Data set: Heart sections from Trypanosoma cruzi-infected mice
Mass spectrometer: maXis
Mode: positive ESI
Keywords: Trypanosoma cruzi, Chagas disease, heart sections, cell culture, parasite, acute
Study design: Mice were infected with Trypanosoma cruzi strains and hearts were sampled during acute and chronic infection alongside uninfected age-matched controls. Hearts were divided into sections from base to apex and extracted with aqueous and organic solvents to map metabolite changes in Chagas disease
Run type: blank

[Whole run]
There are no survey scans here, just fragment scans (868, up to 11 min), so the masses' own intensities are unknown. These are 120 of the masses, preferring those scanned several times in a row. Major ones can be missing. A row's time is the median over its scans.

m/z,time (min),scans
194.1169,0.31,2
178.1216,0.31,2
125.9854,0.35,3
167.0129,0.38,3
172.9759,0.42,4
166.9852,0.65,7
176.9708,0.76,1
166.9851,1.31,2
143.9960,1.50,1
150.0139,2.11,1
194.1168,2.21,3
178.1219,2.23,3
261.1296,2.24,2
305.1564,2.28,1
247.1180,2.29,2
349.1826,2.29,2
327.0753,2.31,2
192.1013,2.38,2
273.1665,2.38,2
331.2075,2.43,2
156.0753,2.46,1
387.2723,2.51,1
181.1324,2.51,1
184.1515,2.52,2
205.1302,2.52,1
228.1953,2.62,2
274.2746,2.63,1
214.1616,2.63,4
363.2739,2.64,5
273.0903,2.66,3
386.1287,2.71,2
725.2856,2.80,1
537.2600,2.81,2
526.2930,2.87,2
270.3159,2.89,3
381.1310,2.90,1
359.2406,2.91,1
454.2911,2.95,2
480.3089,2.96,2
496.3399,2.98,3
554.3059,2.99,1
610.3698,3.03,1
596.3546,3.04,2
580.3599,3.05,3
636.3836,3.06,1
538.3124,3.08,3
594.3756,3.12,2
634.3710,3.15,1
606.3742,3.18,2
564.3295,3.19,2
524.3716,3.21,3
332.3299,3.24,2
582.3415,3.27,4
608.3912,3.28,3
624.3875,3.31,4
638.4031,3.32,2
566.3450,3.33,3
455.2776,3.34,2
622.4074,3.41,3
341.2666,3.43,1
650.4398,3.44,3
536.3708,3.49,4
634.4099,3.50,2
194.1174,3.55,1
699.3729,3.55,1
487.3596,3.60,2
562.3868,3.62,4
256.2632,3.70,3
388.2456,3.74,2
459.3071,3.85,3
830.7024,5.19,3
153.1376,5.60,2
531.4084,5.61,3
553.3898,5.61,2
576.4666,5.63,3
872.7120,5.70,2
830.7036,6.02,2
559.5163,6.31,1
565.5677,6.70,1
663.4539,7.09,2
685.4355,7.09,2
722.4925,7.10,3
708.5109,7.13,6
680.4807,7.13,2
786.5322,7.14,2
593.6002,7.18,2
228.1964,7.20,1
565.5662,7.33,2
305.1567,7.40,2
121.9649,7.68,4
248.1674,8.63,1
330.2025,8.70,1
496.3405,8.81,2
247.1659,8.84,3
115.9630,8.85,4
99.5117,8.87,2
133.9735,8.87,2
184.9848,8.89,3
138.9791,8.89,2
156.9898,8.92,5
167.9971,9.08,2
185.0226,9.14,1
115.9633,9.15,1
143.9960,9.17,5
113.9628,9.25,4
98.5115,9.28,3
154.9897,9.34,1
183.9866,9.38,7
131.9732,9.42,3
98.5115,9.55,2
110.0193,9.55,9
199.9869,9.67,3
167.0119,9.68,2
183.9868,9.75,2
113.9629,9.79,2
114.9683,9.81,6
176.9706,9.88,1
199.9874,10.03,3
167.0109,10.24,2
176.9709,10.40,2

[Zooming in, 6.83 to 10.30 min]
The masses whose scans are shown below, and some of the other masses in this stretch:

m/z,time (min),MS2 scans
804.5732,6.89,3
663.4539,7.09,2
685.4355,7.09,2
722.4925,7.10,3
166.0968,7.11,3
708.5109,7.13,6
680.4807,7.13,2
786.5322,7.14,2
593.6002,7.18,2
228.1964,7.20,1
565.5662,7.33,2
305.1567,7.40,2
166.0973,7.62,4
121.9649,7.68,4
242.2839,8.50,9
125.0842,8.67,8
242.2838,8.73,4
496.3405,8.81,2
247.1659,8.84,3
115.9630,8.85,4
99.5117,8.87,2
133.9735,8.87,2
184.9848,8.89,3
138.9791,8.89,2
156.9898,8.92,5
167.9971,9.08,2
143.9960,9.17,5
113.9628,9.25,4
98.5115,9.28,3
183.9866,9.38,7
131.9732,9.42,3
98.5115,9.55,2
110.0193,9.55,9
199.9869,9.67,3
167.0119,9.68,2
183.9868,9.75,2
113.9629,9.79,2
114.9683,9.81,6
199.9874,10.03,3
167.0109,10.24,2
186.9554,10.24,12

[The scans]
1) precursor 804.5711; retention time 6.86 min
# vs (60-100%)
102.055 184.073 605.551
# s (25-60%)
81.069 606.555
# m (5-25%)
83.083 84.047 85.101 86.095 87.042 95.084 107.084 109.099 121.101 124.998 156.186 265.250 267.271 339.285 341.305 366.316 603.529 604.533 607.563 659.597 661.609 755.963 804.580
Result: Ion C43H83NO10P+, likely [M+H]+ of C43H82NO10P; structure open. Class: Glycerophospholipids.
Annotated peaks:
- m/z 804.580 C43H83NO10P+ (precursor)
- m/z 605.551 C39H73O4+
- m/z 341.305 C21H41O3+
- m/z 267.271 C18H35O+
- m/z 265.250 C18H33O+
- m/z 184.073 C5H15NO4P+
- m/z 121.101 C9H13+
- m/z 107.084 C8H11+
- m/z 102.055 C4H8NO2+
- m/z 85.101 C6H13+
- m/z 81.069 C6H9+

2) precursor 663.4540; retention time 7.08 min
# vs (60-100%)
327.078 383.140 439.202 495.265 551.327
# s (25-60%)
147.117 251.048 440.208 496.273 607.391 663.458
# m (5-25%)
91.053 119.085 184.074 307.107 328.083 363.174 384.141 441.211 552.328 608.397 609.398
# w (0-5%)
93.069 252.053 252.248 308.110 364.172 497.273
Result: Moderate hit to Tris(2,4-di-tert-butylphenyl)phosphate, CC(C)(C)c1ccc(OP(=O)(Oc2ccc(C(C)(C)C)cc2C(C)(C)C)Oc2ccc(C(C)(C)C)cc2C(C)(C)C)c(C(C)(C)C)c1; C42H63O4P as [M+H]+. The formula is firmer than the structure. (Organic acids and derivatives > Organic phosphoric acids and derivatives).
Annotated peaks:
- m/z 663.458 C42H64O4P+ (precursor)
- m/z 607.391 C38H56O4P+ loss of C4H8
- m/z 551.327 C34H48O4P+
- m/z 495.265 C30H40O4P+
- m/z 439.202 C26H32O4P+
- m/z 383.140 C22H24O4P+

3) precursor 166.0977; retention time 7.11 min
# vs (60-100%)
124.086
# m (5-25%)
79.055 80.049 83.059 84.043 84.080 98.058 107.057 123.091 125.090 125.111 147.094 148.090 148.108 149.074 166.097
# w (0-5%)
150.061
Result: Ion C8H12N3O+, likely [M+H]+ of C8H11N3O; structure open.
Annotated peaks:
- m/z 166.097 C8H12N3O+ (precursor)
- m/z 124.086 C6H10N3+ loss of C2H2O
- m/z 123.091 C7H11N2+ loss of HNCO
- m/z 84.080 C5H10N+ loss of C3H2N2O
- m/z 84.043 C4H6NO+ loss of C4H6N2
- m/z 80.049 C5H6N+ loss of C3H6N2O
- m/z 79.055 C6H7+ loss of C2H5N3O

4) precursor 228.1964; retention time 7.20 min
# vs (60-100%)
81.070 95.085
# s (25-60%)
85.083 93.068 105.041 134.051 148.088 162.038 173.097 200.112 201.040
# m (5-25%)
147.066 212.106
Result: Composition C13H26NO2+; not identified further.

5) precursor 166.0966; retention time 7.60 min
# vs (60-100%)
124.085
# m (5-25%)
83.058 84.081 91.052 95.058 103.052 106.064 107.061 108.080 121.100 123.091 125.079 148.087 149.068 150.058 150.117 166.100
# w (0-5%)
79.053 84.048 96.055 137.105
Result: Composition C8H12N3O+; not identified further. This scan alone may not settle the call. Some main peaks are unassigned, so the spectrum may be mixed.

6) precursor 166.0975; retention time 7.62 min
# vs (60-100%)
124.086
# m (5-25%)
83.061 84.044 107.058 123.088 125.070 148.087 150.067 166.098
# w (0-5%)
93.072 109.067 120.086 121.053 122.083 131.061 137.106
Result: Ion C8H12N3O+, likely [M+H]+ of C8H11N3O; structure open.
Annotated peaks:
- m/z 166.098 C8H12N3O+ (precursor)
- m/z 150.067 C7H8N3O+ loss of CH4
- m/z 148.087 C8H10N3+ loss of H2O
- m/z 131.061 C8H7N2+ loss of H2O + NH3
- m/z 125.070 C6H9N2O+ loss of C2H3N
- m/z 124.086 C6H10N3+ loss of C2H2O
- m/z 84.044 C4H6NO+ loss of C4H6N2
- m/z 83.061 C4H7N2+ loss of C4H5NO
Possible structures for C8H11N3O [M+H]+ (probability):
- 8% CC(=O)Nc1ccc(C)c(N)n1 (in silico)
- 4% CC(=O)Nc1cc(C)cc(N)n1 (in silico)
- 3% CC(=O)Nc1nc(N)ccc1C (in silico)
- 85% not listed

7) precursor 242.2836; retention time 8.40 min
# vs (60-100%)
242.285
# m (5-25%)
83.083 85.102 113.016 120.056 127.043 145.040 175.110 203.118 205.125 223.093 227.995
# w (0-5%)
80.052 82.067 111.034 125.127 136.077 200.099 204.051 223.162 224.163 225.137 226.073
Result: Tentative composition C16H36N+.

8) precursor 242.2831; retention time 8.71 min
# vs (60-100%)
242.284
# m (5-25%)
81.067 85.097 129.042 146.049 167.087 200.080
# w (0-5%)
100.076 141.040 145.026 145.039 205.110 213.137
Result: Tentative composition C16H36N+. This scan alone may not settle the call.

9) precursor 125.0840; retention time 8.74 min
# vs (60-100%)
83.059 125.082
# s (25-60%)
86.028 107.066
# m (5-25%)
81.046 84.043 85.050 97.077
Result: By mass alone: 97.077 C5H9N2+, 81.046 C4H5N2+.

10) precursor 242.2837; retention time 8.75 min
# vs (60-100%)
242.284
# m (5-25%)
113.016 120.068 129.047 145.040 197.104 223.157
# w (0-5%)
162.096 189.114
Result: Tentative composition C16H36N+.

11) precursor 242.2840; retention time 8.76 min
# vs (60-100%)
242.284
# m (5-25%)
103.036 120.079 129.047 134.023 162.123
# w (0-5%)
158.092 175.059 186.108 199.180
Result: Tentative composition C16H36N+.

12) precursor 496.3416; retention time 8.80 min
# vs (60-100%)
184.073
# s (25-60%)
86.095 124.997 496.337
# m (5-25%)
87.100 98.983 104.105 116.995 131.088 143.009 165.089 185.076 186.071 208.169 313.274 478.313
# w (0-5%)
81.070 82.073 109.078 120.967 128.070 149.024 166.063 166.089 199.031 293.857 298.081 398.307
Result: Composition C24H51NO7P+; not identified further. Class: Glycerophospholipids.
Annotated peaks:
- m/z 496.337 C24H51NO7P+ (precursor)
- m/z 398.307 C19H45NO5P+ loss of C5H6O2
- m/z 313.274 C19H37O3+
- m/z 208.169 C13H22NO+
- m/z 184.073 C5H15NO4P+
- m/z 149.024 C8H5O3+
- m/z 143.009 C2H8O5P+
- m/z 128.070 C6H10NO2+
- m/z 98.983 H4O4P+
- m/z 86.095 C5H12N+
- m/z 81.070 C6H9+

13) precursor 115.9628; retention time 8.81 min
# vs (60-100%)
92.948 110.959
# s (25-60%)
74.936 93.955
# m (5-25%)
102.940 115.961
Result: Reads as inorganic or metal-containing ion.

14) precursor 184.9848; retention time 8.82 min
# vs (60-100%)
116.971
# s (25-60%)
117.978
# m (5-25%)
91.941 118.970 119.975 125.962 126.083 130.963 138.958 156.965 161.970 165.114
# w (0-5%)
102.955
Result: Reads as inorganic or metal-containing ion.

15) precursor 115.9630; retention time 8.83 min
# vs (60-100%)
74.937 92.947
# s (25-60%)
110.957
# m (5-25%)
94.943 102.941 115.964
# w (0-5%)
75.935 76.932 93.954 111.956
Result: Reads as inorganic or metal-containing ion.

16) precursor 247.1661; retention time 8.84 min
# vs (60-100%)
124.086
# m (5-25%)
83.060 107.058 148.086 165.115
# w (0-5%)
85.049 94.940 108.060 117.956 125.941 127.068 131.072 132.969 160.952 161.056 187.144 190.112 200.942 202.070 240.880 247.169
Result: Composition C12H19N6+; not identified further. This scan alone may not settle the call.
Annotated peaks:
- m/z 247.169 C12H19N6+ (precursor)
- m/z 165.115 C8H13N4+ loss of C4H6N2
- m/z 148.086 C8H10N3+ loss of C4H9N3
- m/z 124.086 C6H10N3+
- m/z 83.060 C4H7N2+

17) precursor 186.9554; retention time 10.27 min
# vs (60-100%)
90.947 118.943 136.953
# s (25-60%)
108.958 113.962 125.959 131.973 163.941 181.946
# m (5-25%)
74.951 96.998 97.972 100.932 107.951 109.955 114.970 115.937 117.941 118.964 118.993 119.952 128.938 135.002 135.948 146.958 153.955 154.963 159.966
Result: Reads as inorganic or metal-containing ion.

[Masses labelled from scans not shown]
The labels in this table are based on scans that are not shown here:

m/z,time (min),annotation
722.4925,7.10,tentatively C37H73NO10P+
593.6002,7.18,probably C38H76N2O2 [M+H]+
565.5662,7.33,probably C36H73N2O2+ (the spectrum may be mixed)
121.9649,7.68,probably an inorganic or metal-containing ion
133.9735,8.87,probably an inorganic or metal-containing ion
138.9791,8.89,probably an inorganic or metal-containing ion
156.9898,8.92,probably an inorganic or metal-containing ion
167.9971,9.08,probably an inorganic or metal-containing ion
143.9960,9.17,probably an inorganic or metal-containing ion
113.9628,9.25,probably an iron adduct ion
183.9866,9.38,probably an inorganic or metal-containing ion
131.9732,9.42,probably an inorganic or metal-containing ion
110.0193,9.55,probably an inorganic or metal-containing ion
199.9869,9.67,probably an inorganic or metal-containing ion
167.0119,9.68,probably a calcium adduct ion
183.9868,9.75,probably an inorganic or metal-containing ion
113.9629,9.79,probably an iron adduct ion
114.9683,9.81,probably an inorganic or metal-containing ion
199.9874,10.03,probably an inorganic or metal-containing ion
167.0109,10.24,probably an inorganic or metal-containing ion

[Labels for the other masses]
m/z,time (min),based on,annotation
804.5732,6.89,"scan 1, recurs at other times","probably C43H82NO10P [M+H]+ (perhaps background, or a peak's tail)"
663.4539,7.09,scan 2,"tentatively Tris(2,4-di-tert-butylphenyl)phosphate or an isomer, C42H63O4P [M+H]+, usually a lab contaminant"
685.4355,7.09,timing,"probably [M+Na]+ of the molecule that gives 663.4539 (tentatively Tris(2,4-di-tert-butylphenyl)phosphate or an isomer), usually a lab contaminant"
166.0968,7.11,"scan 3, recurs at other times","probably C8H11N3O [M+H]+ (perhaps background, or a peak's tail)"
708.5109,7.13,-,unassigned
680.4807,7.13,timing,"probably [M+NH4]+ of the molecule that gives 663.4539 (tentatively Tris(2,4-di-tert-butylphenyl)phosphate or an isomer), usually a lab contaminant"
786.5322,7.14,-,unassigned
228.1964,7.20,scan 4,probably C13H26NO2+
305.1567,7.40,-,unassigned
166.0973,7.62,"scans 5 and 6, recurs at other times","probably C8H11N3O [M+H]+ (perhaps background, or a peak's tail)"
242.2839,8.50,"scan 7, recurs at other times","tentatively C16H36N+ (perhaps background, or a peak's tail)"
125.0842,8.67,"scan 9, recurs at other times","unassigned (perhaps background, or a peak's tail)"
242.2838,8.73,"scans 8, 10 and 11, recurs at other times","tentatively C16H36N+ (perhaps background, or a peak's tail)"
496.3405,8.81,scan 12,C24H51NO7P+
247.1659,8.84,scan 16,probably C12H19N6+
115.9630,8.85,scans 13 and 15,probably an inorganic or metal-containing ion
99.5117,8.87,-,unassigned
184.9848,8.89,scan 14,probably an inorganic or metal-containing ion
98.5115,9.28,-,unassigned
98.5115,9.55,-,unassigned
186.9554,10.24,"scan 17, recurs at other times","probably an inorganic or metal-containing ion (perhaps background, or a peak's tail)"

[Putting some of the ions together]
- At 7.09 min, 3 masses probably come from one molecule, tentatively Tris(2,4-di-tert-butylphenyl)phosphate or an isomer (C42H63O4P), usually a lab contaminant: 663.4539 [M+H]+, 685.4355 [M+Na]+ and 680.4807 [M+NH4]+.